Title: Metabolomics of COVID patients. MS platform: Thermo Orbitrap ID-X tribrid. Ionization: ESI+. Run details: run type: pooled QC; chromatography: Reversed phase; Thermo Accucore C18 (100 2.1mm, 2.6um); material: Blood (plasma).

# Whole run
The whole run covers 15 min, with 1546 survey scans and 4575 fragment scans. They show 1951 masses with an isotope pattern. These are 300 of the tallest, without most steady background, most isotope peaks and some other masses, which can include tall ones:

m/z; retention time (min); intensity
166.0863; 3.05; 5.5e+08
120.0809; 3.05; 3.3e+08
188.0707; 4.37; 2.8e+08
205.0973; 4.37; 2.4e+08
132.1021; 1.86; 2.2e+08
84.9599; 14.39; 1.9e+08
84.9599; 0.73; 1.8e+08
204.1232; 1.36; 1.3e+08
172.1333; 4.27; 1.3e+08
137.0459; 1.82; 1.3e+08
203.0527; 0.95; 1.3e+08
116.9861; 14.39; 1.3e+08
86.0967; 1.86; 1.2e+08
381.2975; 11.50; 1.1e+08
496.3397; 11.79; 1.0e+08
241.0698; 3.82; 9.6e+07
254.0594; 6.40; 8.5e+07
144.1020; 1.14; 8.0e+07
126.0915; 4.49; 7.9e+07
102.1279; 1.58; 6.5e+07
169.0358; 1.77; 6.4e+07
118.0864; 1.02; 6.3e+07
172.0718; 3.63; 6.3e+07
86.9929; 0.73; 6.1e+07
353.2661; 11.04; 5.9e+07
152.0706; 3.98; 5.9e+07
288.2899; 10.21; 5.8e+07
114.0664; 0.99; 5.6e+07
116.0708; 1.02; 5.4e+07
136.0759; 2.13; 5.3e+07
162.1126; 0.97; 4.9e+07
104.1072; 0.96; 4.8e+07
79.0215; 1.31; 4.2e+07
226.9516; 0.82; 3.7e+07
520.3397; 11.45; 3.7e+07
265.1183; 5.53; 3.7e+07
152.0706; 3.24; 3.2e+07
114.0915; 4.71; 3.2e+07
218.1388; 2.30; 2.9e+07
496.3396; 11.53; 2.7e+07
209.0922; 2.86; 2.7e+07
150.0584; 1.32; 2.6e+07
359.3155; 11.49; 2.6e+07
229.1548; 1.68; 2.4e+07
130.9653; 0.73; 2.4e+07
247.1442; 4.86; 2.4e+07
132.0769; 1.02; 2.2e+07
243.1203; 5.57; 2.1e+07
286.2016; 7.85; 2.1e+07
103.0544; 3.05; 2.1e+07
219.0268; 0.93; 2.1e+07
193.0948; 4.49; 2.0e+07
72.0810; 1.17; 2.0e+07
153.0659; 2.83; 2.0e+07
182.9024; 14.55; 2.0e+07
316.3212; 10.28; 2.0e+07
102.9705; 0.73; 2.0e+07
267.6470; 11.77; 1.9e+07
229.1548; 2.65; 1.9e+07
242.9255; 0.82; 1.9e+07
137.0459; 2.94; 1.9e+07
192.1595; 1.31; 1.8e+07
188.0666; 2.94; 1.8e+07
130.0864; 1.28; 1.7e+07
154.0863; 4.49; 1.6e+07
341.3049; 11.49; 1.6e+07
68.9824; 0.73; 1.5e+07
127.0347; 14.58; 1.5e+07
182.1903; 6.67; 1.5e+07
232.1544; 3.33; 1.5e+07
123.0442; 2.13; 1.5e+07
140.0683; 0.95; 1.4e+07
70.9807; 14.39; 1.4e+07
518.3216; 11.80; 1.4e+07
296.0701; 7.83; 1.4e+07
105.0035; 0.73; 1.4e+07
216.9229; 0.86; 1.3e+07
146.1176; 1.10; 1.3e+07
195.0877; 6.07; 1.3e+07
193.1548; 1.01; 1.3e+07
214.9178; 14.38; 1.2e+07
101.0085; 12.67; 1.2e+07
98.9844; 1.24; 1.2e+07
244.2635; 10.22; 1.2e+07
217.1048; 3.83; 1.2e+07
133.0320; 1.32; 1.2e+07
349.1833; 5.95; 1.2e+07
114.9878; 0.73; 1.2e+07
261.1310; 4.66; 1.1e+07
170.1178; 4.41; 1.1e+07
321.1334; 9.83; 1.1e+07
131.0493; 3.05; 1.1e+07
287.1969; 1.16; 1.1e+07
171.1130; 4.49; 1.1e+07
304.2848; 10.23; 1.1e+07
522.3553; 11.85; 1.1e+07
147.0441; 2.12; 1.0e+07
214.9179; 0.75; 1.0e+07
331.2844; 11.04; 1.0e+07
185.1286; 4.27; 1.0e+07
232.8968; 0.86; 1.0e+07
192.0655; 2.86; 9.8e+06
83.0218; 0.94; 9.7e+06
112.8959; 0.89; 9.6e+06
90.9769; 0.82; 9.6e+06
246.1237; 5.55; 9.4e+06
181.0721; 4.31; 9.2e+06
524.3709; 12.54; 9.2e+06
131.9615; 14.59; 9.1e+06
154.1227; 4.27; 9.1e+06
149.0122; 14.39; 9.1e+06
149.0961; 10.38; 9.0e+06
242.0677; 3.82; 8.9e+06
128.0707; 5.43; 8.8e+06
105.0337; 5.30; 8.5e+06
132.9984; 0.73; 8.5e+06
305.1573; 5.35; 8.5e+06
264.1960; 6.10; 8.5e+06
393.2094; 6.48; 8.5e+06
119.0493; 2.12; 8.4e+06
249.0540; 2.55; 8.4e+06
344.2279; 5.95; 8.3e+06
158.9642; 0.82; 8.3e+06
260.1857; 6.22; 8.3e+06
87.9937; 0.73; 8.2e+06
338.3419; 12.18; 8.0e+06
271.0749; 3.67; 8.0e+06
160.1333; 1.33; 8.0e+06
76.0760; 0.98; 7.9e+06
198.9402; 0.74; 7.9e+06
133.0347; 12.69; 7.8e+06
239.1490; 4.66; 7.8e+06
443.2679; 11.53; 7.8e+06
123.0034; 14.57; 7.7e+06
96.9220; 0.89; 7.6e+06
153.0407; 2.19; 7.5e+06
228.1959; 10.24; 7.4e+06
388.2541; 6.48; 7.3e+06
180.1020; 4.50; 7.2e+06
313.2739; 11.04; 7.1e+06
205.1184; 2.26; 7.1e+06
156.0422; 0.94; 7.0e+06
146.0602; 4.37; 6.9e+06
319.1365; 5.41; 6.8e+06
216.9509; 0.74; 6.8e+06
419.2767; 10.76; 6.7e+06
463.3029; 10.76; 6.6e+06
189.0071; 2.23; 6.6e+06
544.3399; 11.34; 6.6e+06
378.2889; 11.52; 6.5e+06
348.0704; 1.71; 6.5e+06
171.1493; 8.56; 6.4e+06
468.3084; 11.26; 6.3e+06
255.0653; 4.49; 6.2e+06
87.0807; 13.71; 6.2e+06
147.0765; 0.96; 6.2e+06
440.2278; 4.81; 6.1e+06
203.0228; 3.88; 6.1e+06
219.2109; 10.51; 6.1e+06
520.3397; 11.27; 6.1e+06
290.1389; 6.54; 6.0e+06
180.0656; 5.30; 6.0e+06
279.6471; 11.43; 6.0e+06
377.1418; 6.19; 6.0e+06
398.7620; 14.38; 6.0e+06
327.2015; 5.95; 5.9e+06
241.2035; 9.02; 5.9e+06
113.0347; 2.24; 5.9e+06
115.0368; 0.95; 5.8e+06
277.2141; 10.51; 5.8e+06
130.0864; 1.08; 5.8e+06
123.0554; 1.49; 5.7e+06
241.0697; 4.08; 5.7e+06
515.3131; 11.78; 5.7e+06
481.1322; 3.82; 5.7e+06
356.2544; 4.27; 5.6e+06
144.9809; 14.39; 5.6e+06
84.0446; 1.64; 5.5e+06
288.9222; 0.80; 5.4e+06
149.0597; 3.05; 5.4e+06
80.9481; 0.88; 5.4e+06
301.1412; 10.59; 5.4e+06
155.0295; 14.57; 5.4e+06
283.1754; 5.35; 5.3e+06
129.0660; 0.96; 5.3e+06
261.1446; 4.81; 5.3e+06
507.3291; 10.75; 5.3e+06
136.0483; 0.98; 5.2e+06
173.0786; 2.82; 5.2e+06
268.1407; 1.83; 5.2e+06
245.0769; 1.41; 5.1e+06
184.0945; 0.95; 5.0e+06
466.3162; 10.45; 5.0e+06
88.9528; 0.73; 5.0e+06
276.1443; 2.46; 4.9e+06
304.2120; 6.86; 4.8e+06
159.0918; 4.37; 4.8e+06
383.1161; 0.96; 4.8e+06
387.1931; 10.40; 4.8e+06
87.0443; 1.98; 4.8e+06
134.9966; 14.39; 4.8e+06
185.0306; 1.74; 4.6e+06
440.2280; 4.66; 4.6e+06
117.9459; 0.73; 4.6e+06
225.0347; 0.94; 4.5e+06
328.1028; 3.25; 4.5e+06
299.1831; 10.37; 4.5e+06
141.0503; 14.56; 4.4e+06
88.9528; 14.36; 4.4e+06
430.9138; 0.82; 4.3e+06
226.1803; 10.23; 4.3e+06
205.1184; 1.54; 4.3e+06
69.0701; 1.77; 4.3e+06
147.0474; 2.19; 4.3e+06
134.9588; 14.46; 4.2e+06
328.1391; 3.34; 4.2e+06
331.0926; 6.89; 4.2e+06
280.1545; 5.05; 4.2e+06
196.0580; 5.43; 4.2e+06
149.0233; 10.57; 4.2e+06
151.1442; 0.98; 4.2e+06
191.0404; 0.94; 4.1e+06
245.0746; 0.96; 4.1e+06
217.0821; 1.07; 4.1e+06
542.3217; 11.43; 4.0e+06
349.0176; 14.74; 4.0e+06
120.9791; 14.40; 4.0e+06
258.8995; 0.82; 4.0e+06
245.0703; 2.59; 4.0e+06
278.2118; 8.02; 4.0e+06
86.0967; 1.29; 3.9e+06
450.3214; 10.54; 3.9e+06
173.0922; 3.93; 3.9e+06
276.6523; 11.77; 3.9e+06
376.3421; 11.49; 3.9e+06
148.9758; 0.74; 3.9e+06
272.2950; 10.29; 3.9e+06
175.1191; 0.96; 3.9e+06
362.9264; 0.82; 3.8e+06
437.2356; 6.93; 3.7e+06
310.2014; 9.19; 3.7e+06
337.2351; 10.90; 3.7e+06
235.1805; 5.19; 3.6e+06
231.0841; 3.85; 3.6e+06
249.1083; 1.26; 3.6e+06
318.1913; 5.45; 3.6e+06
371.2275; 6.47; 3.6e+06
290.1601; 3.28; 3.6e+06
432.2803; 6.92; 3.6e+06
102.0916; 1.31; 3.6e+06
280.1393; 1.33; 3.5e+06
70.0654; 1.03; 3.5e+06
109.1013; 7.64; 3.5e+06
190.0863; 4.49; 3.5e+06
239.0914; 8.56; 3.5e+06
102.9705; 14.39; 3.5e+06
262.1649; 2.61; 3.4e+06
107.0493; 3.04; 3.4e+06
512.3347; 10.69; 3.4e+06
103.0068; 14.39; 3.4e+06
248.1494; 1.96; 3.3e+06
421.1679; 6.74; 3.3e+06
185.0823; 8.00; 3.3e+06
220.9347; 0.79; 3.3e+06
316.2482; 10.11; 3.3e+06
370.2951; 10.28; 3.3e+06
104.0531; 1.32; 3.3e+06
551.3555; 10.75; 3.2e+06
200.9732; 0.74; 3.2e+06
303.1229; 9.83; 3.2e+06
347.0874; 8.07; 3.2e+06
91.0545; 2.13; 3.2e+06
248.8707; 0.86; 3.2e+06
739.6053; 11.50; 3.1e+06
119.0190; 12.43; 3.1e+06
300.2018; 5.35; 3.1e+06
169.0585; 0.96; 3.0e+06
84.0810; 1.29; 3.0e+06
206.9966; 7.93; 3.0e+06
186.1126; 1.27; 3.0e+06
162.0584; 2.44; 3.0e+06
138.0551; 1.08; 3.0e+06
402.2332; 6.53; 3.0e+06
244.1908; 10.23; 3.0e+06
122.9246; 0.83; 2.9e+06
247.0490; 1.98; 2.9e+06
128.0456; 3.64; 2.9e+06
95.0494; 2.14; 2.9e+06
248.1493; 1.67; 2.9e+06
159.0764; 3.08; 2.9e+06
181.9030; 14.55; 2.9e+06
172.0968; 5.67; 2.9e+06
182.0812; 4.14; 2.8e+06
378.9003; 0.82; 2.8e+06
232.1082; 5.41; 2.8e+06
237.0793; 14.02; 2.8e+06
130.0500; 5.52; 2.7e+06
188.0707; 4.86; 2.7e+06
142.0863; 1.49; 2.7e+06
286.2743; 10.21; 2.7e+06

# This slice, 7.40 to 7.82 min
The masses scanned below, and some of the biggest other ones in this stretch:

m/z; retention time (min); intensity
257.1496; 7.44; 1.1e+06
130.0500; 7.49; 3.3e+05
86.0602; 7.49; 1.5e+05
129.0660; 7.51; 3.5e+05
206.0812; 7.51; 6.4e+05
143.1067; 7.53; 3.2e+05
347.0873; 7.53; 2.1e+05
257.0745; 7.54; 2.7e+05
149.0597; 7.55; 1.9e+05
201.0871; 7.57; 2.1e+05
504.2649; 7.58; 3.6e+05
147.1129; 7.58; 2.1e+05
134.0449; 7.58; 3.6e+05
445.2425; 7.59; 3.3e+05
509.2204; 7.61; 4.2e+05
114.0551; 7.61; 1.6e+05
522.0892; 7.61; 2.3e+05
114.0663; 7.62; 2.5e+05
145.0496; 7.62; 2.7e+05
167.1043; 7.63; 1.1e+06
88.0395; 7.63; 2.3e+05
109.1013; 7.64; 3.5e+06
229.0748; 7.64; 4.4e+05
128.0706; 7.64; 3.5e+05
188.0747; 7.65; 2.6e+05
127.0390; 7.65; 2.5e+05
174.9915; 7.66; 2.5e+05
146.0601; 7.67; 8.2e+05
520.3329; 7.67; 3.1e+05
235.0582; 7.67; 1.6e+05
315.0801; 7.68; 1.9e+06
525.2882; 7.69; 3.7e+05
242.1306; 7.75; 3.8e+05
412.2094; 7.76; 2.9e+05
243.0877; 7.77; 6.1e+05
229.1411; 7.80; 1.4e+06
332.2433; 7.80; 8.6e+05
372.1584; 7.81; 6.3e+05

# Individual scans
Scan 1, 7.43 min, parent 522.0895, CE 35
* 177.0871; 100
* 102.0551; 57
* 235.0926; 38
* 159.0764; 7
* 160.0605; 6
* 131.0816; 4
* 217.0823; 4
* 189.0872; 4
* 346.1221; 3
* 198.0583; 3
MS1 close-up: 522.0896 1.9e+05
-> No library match. Formula: undetermined. Small ions: 160.0605 C6H10NO4+, 159.0764 C6H11N2O3+, 102.0551 C4H8NO2+.

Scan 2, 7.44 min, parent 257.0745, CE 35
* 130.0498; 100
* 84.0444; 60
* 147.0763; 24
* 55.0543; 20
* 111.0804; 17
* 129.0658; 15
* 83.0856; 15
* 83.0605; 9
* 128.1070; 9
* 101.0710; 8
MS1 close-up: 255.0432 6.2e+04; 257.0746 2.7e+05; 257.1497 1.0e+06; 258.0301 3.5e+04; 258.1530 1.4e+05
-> The ion is C8H14N2NaO6+. Another ion of the same compound would help confirm this. Estimated probability 0.90.

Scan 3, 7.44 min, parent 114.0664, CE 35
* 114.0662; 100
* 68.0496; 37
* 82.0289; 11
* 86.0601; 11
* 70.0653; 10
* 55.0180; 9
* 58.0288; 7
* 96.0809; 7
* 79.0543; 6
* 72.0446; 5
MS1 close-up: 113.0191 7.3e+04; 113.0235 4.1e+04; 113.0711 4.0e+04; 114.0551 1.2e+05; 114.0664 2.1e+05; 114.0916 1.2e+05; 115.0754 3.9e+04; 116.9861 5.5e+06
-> Fragment formulas: 72.0446 C3H6NO+, 58.0288 C2H4NO+, 55.0180 C3H3O+. C4H8N3O+; most likely C4H7N3O as [M+H]+. No structure assigned. The spectrum may be mixed.

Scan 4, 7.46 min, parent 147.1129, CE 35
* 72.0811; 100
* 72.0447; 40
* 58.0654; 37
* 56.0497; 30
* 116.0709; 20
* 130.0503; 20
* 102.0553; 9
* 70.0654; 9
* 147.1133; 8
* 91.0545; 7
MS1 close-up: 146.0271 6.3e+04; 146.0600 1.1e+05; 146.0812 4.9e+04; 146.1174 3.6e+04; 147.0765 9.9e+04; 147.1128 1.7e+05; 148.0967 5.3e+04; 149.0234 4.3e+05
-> Fragments: 72.0811 C4H10N+, 72.0447 C3H6NO+. The ion is C6H15N2O2+. Estimated probability 1.00.

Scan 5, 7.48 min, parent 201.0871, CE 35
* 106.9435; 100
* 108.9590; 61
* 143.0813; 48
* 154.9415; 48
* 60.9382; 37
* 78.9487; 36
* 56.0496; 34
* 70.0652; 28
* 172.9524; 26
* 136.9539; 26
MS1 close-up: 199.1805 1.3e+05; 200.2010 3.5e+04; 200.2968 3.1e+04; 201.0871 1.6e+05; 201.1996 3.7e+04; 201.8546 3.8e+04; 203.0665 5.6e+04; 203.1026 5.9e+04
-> Tentative composition C8H13N2O4+. May be an in-source fragment. Much of the strong signal is not assigned to this ion.

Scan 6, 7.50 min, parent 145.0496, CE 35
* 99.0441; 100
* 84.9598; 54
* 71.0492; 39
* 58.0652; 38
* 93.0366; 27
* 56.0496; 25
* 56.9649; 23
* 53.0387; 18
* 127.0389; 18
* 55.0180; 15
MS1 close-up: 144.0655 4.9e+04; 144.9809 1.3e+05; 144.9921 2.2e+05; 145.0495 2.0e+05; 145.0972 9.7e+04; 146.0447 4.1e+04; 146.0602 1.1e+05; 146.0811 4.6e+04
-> Assigned product ions: 127.0389 C6H7O3+, 99.0441 C5H7O2+, 71.0492 C4H7O+, 53.0387 C4H5+. The ion is C6H9O4+. Estimated probability 1.00.

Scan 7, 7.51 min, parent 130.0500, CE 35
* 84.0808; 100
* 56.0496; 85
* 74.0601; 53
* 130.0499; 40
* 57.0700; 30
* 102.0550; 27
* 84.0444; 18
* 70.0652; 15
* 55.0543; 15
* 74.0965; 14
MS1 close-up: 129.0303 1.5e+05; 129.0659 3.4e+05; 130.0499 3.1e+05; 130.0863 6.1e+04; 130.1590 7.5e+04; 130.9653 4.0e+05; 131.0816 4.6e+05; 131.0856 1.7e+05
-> Assigned product ions: 74.0601 C3H8NO+, 56.0496 C3H6N+. The ion is C5H8NO3+. Estimated probability 0.95.

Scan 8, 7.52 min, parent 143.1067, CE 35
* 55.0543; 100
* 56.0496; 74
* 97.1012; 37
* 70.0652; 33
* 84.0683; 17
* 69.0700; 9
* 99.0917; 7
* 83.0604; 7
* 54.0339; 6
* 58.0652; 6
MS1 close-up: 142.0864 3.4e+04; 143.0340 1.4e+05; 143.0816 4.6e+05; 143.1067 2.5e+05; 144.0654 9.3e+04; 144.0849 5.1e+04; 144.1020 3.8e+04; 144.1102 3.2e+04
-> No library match. Formula: undetermined. Losses from the precursor: CH2O2 to 97.1012. Small ions: 99.0917 C5H11N2+, 97.1012 C7H13+, 70.0652 C4H8N+, 69.0700 C5H9+, 55.0543 C4H7+. Often a marker: 70.0652 (proline immonium); isomers are possible. The spectrum may be mixed.

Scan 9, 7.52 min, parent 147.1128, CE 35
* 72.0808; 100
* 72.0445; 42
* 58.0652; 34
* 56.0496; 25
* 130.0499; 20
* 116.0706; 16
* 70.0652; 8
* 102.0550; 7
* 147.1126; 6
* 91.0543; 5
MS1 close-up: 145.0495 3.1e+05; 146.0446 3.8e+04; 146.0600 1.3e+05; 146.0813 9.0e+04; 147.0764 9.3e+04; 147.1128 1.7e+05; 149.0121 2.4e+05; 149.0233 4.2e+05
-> Assigned ions: 72.0808 C4H10N+, 72.0445 C3H6NO+, 58.0652 C3H8N+, 56.0496 C3H6N+. The ion is C6H15N2O2+. Estimated probability 1.00.

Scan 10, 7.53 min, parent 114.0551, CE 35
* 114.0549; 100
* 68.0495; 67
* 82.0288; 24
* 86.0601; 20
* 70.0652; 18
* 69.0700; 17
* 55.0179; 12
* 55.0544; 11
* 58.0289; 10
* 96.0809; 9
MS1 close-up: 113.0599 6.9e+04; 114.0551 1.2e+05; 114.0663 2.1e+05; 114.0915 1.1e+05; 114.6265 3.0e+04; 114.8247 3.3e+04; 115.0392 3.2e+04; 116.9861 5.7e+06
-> Fragment formulas: 86.0601 C4H8NO+, 82.0288 C4H4NO+, 70.0652 C4H8N+, 68.0495 C4H6N+, 55.0544 C4H7+, 55.0179 C3H3O+. C5H8NO2+; most likely C5H7NO2 as [M+H]+. No structure assigned. Estimated probability 0.72. The spectrum may be mixed.

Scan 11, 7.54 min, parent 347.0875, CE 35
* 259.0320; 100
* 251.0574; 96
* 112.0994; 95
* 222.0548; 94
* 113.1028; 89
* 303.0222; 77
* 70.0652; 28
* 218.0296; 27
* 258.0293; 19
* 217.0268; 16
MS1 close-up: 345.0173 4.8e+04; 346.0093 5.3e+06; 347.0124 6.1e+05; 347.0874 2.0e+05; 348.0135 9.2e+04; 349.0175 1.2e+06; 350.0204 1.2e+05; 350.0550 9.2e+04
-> Assigned product ions: 222.0548 C14H8NO2+, 218.0296 C7H8NO7+, 70.0652 C4H8N+. C16H15N2O7+; most likely C16H14N2O7 as [M+H]+. No structure assigned. The spectrum may be mixed.

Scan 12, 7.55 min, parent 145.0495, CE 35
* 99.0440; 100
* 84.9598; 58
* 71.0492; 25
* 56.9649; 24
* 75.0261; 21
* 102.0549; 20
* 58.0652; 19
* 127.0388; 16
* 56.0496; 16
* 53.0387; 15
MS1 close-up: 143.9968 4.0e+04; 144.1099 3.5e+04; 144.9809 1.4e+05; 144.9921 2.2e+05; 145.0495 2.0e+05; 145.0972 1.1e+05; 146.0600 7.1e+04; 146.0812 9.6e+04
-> Peaks explained: 99.0440 C5H7O2+, 71.0492 C4H7O+. The ion is C6H9O4+. Estimated probability 1.00.

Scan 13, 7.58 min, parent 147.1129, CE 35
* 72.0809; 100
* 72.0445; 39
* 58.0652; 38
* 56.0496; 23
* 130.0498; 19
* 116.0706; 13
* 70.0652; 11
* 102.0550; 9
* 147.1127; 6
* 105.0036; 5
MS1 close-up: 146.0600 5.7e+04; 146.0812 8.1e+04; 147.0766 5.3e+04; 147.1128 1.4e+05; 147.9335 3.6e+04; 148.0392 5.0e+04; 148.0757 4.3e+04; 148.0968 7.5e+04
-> Peaks explained: 72.0809 C4H10N+, 72.0445 C3H6NO+, 58.0652 C3H8N+. The ion is C6H15N2O2+. Estimated probability 1.00.

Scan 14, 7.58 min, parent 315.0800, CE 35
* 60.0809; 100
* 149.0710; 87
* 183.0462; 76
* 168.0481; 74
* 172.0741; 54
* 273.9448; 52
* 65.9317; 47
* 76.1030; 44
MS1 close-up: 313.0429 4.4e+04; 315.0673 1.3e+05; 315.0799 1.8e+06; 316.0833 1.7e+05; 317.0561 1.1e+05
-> The ion is C10H16N2NaO8+. A better scan would help confirm this.

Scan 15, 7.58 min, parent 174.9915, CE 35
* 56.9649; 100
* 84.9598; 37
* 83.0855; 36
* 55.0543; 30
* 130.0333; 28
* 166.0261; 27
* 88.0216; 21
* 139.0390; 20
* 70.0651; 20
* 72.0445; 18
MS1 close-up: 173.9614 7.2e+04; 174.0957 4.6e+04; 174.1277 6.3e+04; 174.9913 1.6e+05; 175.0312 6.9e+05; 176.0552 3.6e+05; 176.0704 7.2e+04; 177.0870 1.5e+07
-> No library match. Formula: undetermined. The spectrum may be mixed.

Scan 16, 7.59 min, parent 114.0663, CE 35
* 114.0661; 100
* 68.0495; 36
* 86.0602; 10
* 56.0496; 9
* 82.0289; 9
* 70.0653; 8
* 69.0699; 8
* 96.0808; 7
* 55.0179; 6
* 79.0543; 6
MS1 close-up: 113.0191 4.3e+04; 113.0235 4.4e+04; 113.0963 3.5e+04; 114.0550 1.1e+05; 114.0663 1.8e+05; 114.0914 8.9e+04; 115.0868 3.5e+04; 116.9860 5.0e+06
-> Fragments: 56.0496 C3H6N+, 55.0179 C3H3O+. C4H8N3O+; most likely C4H7N3O as [M+H]+. No structure assigned. The spectrum may be mixed.

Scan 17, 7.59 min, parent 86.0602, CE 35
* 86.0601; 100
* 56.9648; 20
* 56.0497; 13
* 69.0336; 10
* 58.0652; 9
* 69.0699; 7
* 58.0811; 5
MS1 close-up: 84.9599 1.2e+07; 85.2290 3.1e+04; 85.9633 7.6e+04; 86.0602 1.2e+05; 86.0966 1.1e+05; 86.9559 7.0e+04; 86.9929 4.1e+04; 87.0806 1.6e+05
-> Assigned ions: 69.0336 C4H5O+, 56.0497 C3H6N+. C4H8NO+; most likely C4H7NO as [M+H]+. No structure assigned. The spectrum may be mixed.

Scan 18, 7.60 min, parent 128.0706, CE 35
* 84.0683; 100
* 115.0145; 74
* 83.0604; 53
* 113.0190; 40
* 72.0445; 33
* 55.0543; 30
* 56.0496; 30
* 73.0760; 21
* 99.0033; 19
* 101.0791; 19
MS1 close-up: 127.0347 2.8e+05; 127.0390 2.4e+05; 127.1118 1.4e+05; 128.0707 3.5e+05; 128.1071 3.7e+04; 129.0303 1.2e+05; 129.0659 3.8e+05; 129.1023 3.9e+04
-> Fragment formulas: 72.0445 C3H6NO+, 56.0496 C3H6N+, 55.0543 C4H7+. Tentative composition C6H10NO2+. Much of the strong signal is not assigned to this ion.

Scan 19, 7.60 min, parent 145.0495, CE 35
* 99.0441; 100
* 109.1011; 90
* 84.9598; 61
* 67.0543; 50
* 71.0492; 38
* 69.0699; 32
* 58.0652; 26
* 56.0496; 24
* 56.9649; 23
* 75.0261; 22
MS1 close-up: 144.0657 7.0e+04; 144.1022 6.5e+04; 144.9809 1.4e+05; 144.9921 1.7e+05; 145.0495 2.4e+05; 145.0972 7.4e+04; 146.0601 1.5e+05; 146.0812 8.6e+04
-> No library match. Formula: undetermined. Losses from the precursor: CH2O2 to 99.0441, C2H2O3 to 71.0492. Small ions: 99.0441 C5H7O2+, 71.0492 C4H7O+, 69.0699 C5H9+, 67.0543 C5H7+. The spectrum may be mixed.

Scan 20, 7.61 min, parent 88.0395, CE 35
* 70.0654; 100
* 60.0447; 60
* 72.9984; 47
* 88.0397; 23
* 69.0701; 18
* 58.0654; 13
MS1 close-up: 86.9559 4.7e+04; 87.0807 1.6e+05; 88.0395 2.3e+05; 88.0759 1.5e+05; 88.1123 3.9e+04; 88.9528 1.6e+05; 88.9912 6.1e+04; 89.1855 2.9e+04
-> Tentative composition C3H6NO2+. May be an in-source fragment.

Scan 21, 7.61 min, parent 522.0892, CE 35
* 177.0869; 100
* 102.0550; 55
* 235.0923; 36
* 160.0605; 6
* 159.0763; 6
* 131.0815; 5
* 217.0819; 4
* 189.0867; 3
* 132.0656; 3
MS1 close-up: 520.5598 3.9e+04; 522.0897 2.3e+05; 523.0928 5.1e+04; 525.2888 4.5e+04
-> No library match. Candidate ion formulas, none certain: C14H26N3O14P2+ 0.37. Small ions: 160.0605 C6H10NO4+, 159.0763 C6H11N2O3+, 102.0550 C4H8NO2+.

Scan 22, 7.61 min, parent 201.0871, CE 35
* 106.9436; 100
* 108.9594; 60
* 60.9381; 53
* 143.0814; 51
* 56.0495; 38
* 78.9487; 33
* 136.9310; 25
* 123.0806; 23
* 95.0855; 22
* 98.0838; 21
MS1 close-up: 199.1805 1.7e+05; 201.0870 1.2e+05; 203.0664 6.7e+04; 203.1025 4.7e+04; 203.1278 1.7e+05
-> Tentative composition C8H13N2O4+. May be an in-source fragment. Much of the strong signal is not assigned to this ion.

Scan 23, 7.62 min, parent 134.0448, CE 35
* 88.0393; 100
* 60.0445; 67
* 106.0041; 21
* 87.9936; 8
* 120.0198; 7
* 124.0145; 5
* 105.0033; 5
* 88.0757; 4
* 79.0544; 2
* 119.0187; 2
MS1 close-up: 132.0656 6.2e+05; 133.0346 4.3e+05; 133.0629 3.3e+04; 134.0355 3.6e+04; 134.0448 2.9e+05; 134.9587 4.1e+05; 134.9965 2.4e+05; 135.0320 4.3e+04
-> Peaks explained: 88.0393 C3H6NO2+, 60.0445 C2H6NO+. Likely Iminodiacetic acid, O=C(O)CNCC(=O)O (C4H7NO4, [M+H]+). Estimated probability 0.79.
Chance of each structure for C4H7NO4 [M+H]+: Iminodiacetic acid, O=C(O)CNCC(=O)O, p=79%; not listed, p=21%

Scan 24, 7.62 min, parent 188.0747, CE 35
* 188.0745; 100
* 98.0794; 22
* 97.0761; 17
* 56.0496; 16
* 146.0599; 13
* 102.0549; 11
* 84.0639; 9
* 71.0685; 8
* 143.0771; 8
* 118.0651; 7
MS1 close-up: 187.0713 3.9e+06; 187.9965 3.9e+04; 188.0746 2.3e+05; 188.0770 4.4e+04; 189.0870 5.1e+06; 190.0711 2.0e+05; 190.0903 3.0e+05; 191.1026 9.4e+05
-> The ion is C7H11N2O4+. What was isolated is the M+1 isotope of that ion.

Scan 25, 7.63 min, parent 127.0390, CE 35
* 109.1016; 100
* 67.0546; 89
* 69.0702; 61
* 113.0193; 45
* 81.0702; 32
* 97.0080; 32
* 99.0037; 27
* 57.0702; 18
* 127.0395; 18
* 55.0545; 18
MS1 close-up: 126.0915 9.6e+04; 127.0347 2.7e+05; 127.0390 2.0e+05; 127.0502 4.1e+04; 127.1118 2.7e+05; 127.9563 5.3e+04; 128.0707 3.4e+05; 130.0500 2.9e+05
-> Tentative composition C6H7O3+. Much of the strong signal is not assigned to this ion. The spectrum may be mixed.

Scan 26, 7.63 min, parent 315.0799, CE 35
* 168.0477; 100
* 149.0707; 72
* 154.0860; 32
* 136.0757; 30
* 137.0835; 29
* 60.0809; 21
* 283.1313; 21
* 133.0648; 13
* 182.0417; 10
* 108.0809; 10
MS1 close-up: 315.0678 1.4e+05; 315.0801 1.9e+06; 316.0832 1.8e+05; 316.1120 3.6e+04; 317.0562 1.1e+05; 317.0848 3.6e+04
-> The ion is C10H16N2NaO8+. A better scan would help confirm this. Estimated probability 0.98.

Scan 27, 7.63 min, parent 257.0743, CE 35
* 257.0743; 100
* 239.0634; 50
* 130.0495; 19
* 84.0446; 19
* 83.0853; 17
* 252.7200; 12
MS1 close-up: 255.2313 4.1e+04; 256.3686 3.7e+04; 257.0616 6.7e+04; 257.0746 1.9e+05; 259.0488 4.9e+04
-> Tentatively Ethylenediaminetriacetic acid, O=C(O)CNCCN(CC(=O)O)CC(=O)O (C8H14N2O6, [M+Na]+). Another ion of the same compound would help confirm this. Estimated probability 0.66.

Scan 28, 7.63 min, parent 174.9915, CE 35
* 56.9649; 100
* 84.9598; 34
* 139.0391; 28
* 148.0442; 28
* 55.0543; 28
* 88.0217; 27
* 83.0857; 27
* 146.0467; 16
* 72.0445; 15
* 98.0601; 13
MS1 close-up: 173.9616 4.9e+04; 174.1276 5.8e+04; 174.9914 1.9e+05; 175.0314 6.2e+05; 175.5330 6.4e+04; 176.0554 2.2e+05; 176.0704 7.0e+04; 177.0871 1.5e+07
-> Probably not a sample metabolite as such: calcium adduct ion, CaC4H7O5+. Estimated probability 0.53. The spectrum may be mixed.

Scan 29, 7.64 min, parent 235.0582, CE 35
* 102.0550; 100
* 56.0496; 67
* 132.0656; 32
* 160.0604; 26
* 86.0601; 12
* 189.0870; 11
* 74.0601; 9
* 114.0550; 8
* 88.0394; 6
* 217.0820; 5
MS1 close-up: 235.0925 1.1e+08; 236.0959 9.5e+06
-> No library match. Formula: undetermined. Small ions: 132.0656 C5H10NO3+, 102.0550 C4H8NO2+, 86.0601 C4H8NO+, 74.0601 C3H8NO+, 56.0496 C3H6N+. The spectrum may be mixed.

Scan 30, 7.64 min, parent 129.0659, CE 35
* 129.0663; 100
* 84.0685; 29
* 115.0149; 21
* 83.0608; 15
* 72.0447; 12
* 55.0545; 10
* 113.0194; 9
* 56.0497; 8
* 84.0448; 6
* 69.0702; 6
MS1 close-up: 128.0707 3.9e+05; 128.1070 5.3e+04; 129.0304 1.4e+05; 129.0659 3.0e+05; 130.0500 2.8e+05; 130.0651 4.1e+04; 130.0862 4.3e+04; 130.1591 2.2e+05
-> Assigned product ions: 84.0448 C4H6NO+, 83.0608 C4H7N2+, 72.0447 C3H6NO+, 56.0497 C3H6N+, 55.0545 C4H7+. The ion is C5H9N2O2+. Estimated probability 0.98.

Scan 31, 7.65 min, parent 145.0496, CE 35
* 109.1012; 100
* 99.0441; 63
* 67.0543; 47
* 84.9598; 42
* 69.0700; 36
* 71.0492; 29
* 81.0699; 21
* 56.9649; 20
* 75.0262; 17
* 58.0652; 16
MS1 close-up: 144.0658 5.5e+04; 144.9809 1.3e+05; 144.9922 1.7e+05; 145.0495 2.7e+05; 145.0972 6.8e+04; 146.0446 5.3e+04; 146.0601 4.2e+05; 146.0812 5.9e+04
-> Peaks explained: 99.0441 C5H7O2+, 71.0492 C4H7O+, 67.0543 C5H7+. The ion is C6H9O4+. Much of the strong signal is not assigned to this ion. The spectrum may be mixed.

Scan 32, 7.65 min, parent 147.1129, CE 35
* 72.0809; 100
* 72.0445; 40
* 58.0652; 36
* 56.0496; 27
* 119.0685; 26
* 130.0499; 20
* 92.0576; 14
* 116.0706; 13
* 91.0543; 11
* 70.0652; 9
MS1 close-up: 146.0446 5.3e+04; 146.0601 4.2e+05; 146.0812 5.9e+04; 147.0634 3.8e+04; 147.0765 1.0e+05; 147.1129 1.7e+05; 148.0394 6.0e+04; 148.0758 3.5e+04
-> Assigned product ions: 116.0706 C5H10NO2+, 72.0809 C4H10N+, 72.0445 C3H6NO+, 70.0652 C4H8N+, 58.0652 C3H8N+, 56.0496 C3H6N+. The ion is C6H15N2O2+. Estimated probability 1.00.

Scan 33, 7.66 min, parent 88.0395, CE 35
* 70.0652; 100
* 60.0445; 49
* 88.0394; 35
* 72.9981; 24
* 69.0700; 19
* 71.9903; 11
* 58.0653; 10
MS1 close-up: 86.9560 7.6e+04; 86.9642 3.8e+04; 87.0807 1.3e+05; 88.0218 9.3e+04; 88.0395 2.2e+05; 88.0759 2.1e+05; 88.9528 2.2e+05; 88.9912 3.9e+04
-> Tentative composition C3H6NO2+. May be an in-source fragment. The spectrum may be mixed.

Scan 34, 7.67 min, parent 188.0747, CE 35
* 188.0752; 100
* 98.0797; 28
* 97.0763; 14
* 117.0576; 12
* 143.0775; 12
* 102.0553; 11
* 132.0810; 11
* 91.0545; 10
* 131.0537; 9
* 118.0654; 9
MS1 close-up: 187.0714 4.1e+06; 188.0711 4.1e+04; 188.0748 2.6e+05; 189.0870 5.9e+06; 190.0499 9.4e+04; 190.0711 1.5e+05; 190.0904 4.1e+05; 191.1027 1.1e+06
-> The ion is C7H11N2O4+. What was isolated is the M+1 isotope of that ion.

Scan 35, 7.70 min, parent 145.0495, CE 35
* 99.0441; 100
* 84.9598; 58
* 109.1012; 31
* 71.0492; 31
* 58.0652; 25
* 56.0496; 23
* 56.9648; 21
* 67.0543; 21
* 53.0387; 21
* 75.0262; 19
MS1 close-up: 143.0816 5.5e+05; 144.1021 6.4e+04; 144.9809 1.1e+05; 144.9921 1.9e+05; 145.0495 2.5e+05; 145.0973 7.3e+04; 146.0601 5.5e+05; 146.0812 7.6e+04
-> Fragment formulas: 99.0441 C5H7O2+, 71.0492 C4H7O+. The ion is C6H9O4+. Estimated probability 1.00.

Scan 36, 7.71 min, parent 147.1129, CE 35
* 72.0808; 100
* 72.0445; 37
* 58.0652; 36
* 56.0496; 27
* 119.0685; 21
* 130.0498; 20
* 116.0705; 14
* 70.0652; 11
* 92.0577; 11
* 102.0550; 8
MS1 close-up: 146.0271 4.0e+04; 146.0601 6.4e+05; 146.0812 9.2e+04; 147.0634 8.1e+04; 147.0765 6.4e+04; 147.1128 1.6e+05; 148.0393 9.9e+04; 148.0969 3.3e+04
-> Fragment formulas: 72.0808 C4H10N+, 72.0445 C3H6NO+, 58.0652 C3H8N+. The ion is C6H15N2O2+. Estimated probability 1.00.

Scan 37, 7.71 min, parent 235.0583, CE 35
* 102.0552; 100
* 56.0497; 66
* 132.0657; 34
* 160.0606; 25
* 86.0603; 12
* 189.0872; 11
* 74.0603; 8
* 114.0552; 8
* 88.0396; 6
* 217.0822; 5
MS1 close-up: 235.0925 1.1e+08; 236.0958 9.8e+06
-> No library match. Formula: undetermined. Small ions: 160.0606 C6H10NO4+, 132.0657 C5H10NO3+, 102.0552 C4H8NO2+, 86.0603 C4H8NO+, 56.0497 C3H6N+. The spectrum may be mixed.

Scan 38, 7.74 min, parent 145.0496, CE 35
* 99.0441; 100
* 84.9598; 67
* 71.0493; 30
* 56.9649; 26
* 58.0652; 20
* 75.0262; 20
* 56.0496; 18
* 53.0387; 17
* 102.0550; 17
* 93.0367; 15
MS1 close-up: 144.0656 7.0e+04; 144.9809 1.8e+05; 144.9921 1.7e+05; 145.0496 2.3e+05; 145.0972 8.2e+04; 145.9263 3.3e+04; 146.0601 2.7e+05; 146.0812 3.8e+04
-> Fragment formulas: 99.0441 C5H7O2+, 71.0493 C4H7O+, 53.0387 C4H5+. The ion is C6H9O4+. Estimated probability 1.00.

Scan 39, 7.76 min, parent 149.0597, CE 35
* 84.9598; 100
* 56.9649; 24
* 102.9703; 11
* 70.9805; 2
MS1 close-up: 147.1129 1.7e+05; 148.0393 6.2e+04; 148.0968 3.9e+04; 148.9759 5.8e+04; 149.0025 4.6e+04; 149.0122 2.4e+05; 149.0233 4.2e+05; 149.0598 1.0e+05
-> Tentative composition C9H9O2+. This spectrum alone may not be enough to confirm it. Much of the strong signal is not assigned to this ion. The spectrum may be mixed.

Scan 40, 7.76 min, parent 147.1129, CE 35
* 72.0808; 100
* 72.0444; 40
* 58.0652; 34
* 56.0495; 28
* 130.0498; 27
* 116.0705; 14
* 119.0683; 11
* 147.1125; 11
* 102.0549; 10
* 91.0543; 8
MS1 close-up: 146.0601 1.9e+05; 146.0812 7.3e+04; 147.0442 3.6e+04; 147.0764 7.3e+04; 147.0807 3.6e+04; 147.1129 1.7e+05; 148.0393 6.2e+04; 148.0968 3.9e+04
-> Peaks explained: 72.0808 C4H10N+, 72.0444 C3H6NO+, 58.0652 C3H8N+. The ion is C6H15N2O2+. Estimated probability 1.00.

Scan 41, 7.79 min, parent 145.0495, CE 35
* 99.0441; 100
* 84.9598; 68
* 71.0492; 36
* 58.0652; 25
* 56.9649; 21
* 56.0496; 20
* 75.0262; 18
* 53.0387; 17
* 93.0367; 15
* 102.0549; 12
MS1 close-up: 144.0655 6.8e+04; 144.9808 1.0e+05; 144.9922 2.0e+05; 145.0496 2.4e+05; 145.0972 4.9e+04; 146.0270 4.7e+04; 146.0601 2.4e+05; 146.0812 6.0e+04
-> Assigned product ions: 99.0441 C5H7O2+, 71.0492 C4H7O+, 53.0387 C4H5+. The ion is C6H9O4+. Estimated probability 1.00.

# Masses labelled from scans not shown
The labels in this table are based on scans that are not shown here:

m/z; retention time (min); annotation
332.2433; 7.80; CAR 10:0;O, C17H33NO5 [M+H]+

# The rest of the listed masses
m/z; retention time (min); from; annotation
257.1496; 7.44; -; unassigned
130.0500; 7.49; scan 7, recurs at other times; C5H8NO3+ (perhaps background, or a peak's tail)
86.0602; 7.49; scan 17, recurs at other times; probably C4H7NO [M+H]+ (the spectrum may be mixed) (perhaps background, or a peak's tail)
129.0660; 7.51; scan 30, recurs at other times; C5H9N2O2+ (perhaps background, or a peak's tail)
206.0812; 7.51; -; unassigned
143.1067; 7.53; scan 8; unassigned
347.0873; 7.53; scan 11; probably C16H14N2O7 [M+H]+ (the spectrum may be mixed)
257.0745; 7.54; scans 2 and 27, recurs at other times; tentatively Ethylenediaminetriacetic acid, C8H14N2O6 [M+Na]+ (perhaps background, or a peak's tail)
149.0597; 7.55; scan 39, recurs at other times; tentatively C9H9O2+ (the spectrum may be mixed) (perhaps background, or a peak's tail)
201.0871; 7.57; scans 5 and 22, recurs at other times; tentatively C8H13N2O4+ (the spectrum may be mixed) (perhaps background, or a peak's tail)
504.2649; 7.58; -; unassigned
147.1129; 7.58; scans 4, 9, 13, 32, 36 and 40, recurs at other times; C6H15N2O2+ (perhaps background, or a peak's tail)
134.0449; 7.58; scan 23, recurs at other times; likely Iminodiacetic acid, C4H7NO4 [M+H]+ (perhaps background, or a peak's tail)
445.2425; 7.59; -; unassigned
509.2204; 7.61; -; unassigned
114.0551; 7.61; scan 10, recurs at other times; probably C5H7NO2 [M+H]+ (the spectrum may be mixed) (perhaps background, or a peak's tail)
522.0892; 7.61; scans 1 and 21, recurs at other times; unassigned (perhaps background, or a peak's tail)
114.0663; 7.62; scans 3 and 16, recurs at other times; probably C4H7N3O [M+H]+ (the spectrum may be mixed) (perhaps background, or a peak's tail)
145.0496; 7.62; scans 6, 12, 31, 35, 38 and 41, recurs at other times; C6H9O4+ (perhaps background, or a peak's tail)
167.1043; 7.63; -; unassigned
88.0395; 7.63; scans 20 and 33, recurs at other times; tentatively C3H6NO2+ (perhaps background, or a peak's tail)
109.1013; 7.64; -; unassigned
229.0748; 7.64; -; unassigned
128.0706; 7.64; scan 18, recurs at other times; tentatively C6H10NO2+ (the spectrum may be mixed) (perhaps background, or a peak's tail)
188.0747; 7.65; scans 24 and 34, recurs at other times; perhaps an isotope peak of C7H11N2O4+ (perhaps background, or a peak's tail)
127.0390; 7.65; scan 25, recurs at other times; tentatively C6H7O3+ (the spectrum may be mixed) (perhaps background, or a peak's tail)
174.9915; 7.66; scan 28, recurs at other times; probably a calcium adduct ion (perhaps background, or a peak's tail)
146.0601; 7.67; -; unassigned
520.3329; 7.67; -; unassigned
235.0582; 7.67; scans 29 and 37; unassigned
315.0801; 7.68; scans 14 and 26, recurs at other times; probably C10H16N2NaO8+ (perhaps background, or a peak's tail)
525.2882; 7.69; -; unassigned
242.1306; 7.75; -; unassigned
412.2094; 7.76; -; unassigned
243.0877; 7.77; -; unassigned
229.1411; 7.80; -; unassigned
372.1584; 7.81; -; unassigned